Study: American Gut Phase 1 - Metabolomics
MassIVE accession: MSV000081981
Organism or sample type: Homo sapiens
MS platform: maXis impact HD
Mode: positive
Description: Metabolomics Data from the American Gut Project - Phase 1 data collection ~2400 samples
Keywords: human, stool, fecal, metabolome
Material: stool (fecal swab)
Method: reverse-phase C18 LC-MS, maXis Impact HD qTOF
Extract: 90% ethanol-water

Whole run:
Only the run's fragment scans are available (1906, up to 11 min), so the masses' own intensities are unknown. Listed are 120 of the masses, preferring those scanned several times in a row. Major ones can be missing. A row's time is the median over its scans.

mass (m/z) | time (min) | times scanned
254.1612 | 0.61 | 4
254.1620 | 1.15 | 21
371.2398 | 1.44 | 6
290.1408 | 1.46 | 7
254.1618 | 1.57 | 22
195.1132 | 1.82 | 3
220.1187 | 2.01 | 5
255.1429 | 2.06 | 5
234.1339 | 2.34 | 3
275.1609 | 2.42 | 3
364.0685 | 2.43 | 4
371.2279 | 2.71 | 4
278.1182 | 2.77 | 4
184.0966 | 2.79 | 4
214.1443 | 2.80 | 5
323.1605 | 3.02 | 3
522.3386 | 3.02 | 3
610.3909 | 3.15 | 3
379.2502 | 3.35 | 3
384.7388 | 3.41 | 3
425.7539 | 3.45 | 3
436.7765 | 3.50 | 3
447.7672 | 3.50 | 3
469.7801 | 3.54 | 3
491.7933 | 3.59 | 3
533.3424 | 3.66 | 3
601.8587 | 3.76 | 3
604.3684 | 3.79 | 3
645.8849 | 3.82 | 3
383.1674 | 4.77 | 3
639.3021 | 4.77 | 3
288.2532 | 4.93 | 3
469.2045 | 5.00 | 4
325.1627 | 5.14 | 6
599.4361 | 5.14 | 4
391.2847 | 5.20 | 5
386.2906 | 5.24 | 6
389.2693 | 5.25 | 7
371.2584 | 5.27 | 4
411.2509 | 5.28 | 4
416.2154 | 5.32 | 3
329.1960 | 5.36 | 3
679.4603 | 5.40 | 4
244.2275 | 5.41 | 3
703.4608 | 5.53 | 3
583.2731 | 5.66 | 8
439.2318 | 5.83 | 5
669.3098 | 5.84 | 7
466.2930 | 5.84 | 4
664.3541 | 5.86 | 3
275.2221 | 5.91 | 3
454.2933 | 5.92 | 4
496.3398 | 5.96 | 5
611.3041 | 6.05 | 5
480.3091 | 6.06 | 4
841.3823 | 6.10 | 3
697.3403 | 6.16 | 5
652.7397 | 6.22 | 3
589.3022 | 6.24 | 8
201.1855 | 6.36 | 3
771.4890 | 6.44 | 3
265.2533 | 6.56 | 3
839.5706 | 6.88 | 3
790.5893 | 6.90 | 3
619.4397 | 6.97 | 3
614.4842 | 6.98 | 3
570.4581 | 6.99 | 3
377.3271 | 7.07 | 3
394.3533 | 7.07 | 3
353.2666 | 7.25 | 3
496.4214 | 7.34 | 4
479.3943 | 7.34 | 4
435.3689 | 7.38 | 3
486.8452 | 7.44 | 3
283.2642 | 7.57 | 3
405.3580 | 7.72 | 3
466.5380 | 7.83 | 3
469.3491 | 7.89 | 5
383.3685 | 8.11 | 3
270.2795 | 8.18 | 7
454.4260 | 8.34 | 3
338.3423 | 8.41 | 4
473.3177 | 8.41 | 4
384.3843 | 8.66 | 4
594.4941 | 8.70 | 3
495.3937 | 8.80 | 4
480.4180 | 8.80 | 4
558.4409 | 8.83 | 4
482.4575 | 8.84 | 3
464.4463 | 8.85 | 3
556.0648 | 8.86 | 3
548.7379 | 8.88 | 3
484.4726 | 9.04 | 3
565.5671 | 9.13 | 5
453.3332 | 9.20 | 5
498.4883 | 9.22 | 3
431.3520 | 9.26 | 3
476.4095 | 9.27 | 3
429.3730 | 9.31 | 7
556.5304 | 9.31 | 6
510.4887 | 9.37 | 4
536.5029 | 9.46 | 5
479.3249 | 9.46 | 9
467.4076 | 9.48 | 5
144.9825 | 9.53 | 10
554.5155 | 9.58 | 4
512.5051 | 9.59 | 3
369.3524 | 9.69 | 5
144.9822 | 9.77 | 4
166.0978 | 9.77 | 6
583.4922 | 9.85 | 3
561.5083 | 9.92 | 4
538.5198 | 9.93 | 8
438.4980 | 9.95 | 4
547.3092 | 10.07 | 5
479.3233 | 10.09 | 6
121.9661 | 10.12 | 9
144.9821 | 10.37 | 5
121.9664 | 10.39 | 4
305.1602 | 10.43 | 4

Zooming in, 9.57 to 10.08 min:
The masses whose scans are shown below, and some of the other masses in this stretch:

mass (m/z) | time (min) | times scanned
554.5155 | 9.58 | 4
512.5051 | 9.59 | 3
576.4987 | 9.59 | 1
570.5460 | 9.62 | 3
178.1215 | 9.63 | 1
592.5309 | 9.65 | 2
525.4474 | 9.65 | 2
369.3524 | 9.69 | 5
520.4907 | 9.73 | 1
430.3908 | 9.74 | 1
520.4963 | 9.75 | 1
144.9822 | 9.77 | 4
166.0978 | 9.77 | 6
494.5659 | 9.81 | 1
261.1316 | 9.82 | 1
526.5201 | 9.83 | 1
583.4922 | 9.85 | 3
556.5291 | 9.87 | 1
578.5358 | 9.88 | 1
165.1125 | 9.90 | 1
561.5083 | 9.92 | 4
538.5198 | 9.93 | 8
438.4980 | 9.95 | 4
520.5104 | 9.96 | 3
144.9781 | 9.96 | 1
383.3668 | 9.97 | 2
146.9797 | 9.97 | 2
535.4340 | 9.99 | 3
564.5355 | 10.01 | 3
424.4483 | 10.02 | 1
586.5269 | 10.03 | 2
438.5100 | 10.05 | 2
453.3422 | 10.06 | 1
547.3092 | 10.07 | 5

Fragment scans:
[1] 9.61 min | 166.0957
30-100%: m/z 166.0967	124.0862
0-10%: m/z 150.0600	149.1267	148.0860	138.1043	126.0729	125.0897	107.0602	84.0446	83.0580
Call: Ion C8H12N3O+, likely [M+H]+ of C8H11N3O; structure open.
Chance of each structure for C8H11N3O [M+H]+: CC(=O)Nc1ccc(C)c(N)n1 (in silico) 0.08; CC(=O)Nc1cc(C)cc(N)n1 (in silico) 0.04; CC(=O)Nc1nc(N)ccc1C (in silico) 0.03; something else 0.85
Annotated peaks: 166.0967 = C8H12N3O+ (precursor); 148.0860 = C8H10N3+ loss of H2O; 124.0862 = C6H10N3+ loss of C2H2O; 84.0446 = C4H6NO+ loss of C4H6N2

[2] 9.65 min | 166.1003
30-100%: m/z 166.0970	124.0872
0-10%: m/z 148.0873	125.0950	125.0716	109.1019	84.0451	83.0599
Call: Ion C8H12N3O+, likely [M+H]+ of C8H11N3O; structure open.
Chance of each structure for C8H11N3O [M+H]+: CC(=O)Nc1ccc(C)c(N)n1 (in silico) 0.08; N-(2,4-diaminophenyl)acetamide, CC(=O)Nc1ccc(N)cc1N 0.08; CC(=O)Nc1nc(N)ccc1C (in silico) 0.04; CC(=O)Nc1cc(C)cc(N)n1 (in silico) 0.04; something else 0.76
Annotated peaks: 166.0970 = C8H12N3O+ (precursor); 148.0873 = C8H10N3+ loss of H2O; 125.0716 = C6H9N2O+ loss of C2H3N; 124.0872 = C6H10N3+ loss of C2H2O; 84.0451 = C4H6NO+ loss of C4H6N2; 83.0599 = C4H7N2+ loss of C4H5NO

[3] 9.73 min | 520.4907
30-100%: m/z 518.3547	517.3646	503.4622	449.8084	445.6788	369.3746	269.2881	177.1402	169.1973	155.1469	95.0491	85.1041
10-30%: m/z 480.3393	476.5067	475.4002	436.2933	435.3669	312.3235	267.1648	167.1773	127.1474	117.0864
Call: Precursor loses NH3 to 503.4622. By mass alone: 127.1474 C9H19+, 95.0491 C6H7O+. Formula: undetermined. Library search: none.

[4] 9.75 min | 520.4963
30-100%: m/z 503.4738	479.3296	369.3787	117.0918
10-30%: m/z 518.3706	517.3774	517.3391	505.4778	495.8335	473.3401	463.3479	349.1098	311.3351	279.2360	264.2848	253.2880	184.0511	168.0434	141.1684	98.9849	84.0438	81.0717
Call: By mass alone: 84.0438 C4H6NO+. Formula: undetermined. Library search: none.

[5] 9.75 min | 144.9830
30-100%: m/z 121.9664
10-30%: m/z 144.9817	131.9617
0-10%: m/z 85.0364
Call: Likely inorganic or metal-containing ion.

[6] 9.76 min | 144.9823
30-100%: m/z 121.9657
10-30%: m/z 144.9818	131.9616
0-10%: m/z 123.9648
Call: Likely inorganic or metal-containing ion.

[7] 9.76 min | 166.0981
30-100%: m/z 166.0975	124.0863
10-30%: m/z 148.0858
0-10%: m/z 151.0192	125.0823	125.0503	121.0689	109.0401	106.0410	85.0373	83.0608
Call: Ion C8H12N3O+, likely [M+H]+ of C8H11N3O; structure open.
Chance of each structure for C8H11N3O [M+H]+: N-(2,4-diaminophenyl)acetamide, CC(=O)Nc1ccc(N)cc1N 0.06; CC(=O)Nc1ccc(C)c(N)n1 (in silico) 0.05; CC(=O)Nc1nc(N)ccc1C (in silico) 0.04; CC(=O)Nc1cc(C)cc(N)n1 (in silico) 0.04; something else 0.81
Annotated peaks: 166.0975 = C8H12N3O+ (precursor); 148.0858 = C8H10N3+ loss of H2O; 124.0863 = C6H10N3+ loss of C2H2O; 83.0608 = C4H7N2+ loss of C4H5NO

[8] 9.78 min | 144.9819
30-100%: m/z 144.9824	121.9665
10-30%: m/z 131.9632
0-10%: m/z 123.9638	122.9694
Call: Likely inorganic or metal-containing ion.

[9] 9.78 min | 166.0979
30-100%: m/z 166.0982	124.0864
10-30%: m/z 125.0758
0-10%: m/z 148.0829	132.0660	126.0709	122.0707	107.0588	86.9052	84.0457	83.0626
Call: Ion C8H12N3O+, likely [M+H]+ of C8H11N3O; structure open. Class: Organonitrogen compounds. This scan alone may not settle the call.
Chance of each structure for C8H11N3O [M+H]+: N-(2,5-dimethylpyrimidin-4-yl)acetamide, CC(=O)Nc1nc(C)ncc1C (in silico) 0.07; N-(2,6-dimethylpyrimidin-4-yl)acetamide, CC(=O)Nc1cc(C)nc(C)n1 (in silico) 0.06; N-(4,6-dimethylpyrimidin-2-yl)acetamide, CC(=O)Nc1nc(C)cc(C)n1 0.05; something else 0.82
Annotated peaks: 166.0982 = C8H12N3O+ (precursor); 124.0864 = C6H10N3+ loss of C2H2O; 122.0707 = C6H8N3+ loss of C2H4O

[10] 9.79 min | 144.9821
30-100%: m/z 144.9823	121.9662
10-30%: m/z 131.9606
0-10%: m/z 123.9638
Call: Likely inorganic or metal-containing ion.

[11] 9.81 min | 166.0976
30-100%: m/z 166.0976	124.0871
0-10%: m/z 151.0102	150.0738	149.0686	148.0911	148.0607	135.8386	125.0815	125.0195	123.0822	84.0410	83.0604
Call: Ion C8H12N3O+, likely [M+H]+ of C8H11N3O; structure open. Class: Organonitrogen compounds. This scan alone may not settle the call.
Chance of each structure for C8H11N3O [M+H]+: N-(2,5-dimethylpyrimidin-4-yl)acetamide, CC(=O)Nc1nc(C)ncc1C (in silico) 0.07; N-(2,6-dimethylpyrimidin-4-yl)acetamide, CC(=O)Nc1cc(C)nc(C)n1 (in silico) 0.06; N-(4,6-dimethylpyrimidin-2-yl)acetamide, CC(=O)Nc1nc(C)cc(C)n1 0.05; something else 0.82
Annotated peaks: 166.0976 = C8H12N3O+ (precursor); 124.0871 = C6H10N3+ loss of C2H2O; 83.0604 = C4H7N2+ loss of C4H5NO

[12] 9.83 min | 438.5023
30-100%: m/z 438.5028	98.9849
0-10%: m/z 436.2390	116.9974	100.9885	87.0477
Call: Likely inorganic or metal-containing ion.

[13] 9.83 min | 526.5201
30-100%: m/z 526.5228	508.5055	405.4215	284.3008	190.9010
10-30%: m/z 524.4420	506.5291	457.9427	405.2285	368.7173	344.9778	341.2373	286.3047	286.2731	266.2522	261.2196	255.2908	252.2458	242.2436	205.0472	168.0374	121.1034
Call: Tentative composition C33H68NO3+.

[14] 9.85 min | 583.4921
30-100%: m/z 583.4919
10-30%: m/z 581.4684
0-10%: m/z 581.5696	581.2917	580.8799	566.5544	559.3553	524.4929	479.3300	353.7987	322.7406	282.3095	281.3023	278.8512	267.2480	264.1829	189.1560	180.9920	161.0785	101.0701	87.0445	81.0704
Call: By mass alone: 101.0701 C4H9N2O+, 87.0445 C4H7O2+, 81.0704 C6H9+. Formula: undetermined. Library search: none.

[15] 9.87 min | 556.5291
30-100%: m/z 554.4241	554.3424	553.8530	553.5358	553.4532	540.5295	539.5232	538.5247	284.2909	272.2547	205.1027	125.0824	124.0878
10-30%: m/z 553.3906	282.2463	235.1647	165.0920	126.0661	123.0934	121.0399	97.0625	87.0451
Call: Composition C34H70NO4+; not identified further. This scan alone may not settle the call. Much of the strong signal is not assigned to this ion.

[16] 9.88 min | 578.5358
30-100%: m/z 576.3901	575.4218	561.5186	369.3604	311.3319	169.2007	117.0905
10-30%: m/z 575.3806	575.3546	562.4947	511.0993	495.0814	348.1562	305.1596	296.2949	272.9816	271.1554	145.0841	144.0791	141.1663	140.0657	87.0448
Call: By mass alone: 87.0448 C4H7O2+. Formula: undetermined. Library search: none.

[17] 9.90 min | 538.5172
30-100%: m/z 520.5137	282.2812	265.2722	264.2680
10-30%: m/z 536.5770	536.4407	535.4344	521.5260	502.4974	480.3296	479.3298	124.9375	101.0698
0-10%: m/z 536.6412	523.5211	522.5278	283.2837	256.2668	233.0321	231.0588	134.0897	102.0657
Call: Fragments are those of a ceramide. Mass fits Cer 18:1;O2/16:0, C34H67NO3, as [M+H]+. Double-bond positions are not determined.
Annotated peaks: 502.4974 = C34H64NO+ loss of 2 H2O; 264.2680 = C18H34N+

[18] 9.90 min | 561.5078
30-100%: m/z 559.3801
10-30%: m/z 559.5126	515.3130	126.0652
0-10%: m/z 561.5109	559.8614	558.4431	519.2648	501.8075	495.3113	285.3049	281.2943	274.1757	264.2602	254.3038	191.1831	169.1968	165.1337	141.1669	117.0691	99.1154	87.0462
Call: By mass alone: 126.0652 C5H8N3O+, 117.0691 C9H9+. Formula: undetermined. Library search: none.

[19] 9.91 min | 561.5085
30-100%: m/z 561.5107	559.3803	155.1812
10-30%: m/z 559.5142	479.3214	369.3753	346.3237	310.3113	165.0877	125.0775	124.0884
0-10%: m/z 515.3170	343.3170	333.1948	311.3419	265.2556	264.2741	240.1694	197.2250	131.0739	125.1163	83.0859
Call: By mass alone: 83.0859 C6H11+. Formula: undetermined. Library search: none.

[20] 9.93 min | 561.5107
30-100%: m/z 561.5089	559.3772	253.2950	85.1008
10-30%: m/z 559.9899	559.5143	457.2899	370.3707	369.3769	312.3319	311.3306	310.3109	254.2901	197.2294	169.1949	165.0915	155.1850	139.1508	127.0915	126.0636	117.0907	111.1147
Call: By mass alone: 169.1949 C12H25+, 165.0915 C10H13O2+, 85.1008 C6H13+. Formula: undetermined. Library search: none.

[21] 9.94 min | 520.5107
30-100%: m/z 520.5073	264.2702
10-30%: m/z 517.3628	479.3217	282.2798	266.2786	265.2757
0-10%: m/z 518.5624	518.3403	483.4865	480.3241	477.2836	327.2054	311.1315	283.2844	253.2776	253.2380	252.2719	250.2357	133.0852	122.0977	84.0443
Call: Comes out with scan 17, and together they fit one molecule, C34H67NO3, as [M+H]+ there and [M+H-H2O]+ here. That would make the ion C34H66NO2+.

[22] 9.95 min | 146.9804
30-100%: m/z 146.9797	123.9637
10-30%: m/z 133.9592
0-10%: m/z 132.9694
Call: Likely inorganic or metal-containing ion.

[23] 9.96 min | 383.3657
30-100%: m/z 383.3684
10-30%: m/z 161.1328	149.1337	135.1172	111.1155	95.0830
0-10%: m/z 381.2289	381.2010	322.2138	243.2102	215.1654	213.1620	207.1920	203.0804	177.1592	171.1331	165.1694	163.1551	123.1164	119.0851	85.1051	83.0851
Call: Tentative composition C28H47+.

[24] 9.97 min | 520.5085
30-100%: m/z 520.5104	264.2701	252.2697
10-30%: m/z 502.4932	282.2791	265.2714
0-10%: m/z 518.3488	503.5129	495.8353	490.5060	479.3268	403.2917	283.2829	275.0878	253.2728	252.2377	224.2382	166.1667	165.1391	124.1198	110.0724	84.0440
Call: Elutes with scan 17, and together they fit one molecule, C34H67NO3, as [M+H]+ there and [M+H-H2O]+ here. So this ion is probably C34H66NO2+.

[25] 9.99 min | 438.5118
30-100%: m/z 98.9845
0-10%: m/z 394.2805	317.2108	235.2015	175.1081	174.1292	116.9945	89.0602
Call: Likely inorganic or metal-containing ion.

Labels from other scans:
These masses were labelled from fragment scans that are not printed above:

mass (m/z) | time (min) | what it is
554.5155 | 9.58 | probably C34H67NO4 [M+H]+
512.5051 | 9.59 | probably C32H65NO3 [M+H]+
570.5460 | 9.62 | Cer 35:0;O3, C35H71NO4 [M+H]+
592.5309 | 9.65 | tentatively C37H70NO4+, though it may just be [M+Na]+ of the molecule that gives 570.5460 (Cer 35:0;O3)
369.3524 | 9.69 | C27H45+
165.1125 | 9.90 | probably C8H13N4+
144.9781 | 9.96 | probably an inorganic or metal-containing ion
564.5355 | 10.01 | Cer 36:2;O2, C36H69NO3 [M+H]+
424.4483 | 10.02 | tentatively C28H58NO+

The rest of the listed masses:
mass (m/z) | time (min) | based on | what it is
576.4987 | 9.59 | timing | probably [M+Na]+ of the molecule that gives 554.5155 (C34H67NO4)
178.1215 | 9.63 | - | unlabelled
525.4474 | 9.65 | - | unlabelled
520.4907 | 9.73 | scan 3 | unlabelled
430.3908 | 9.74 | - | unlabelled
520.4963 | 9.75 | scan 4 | unlabelled
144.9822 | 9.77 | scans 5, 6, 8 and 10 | probably an inorganic or metal-containing ion
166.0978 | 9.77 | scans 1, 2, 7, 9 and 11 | probably C8H11N3O [M+H]+
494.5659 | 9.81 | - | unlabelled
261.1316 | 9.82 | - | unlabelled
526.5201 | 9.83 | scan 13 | tentatively C33H68NO3+
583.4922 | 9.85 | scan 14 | unlabelled
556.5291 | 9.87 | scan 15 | probably C34H70NO4+ (the spectrum may be mixed)
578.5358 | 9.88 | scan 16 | unlabelled
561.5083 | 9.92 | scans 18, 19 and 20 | unlabelled
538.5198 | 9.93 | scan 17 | Cer 18:1;O2/16:0, C34H67NO3 [M+H]+
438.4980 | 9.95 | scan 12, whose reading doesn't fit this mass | unlabelled
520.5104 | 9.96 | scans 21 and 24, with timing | probably [M+H-H2O]+ of the molecule that gives 538.5198 (Cer 18:1;O2/16:0)
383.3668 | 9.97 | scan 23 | tentatively C28H47+
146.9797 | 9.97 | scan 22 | probably an inorganic or metal-containing ion
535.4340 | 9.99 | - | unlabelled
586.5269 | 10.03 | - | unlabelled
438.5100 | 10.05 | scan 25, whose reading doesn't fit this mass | unlabelled
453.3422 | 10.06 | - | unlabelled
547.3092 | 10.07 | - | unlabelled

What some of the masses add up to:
- At 9.58 min, 2 masses probably come from one molecule, C34H67NO4: 554.5155 [M+H]+ and 576.4987 [M+Na]+.
- At 9.93 min, 2 masses probably come from one molecule, Cer 18:1;O2/16:0 (C34H67NO3): 538.5198 [M+H]+ and 520.5104 [M+H-H2O]+.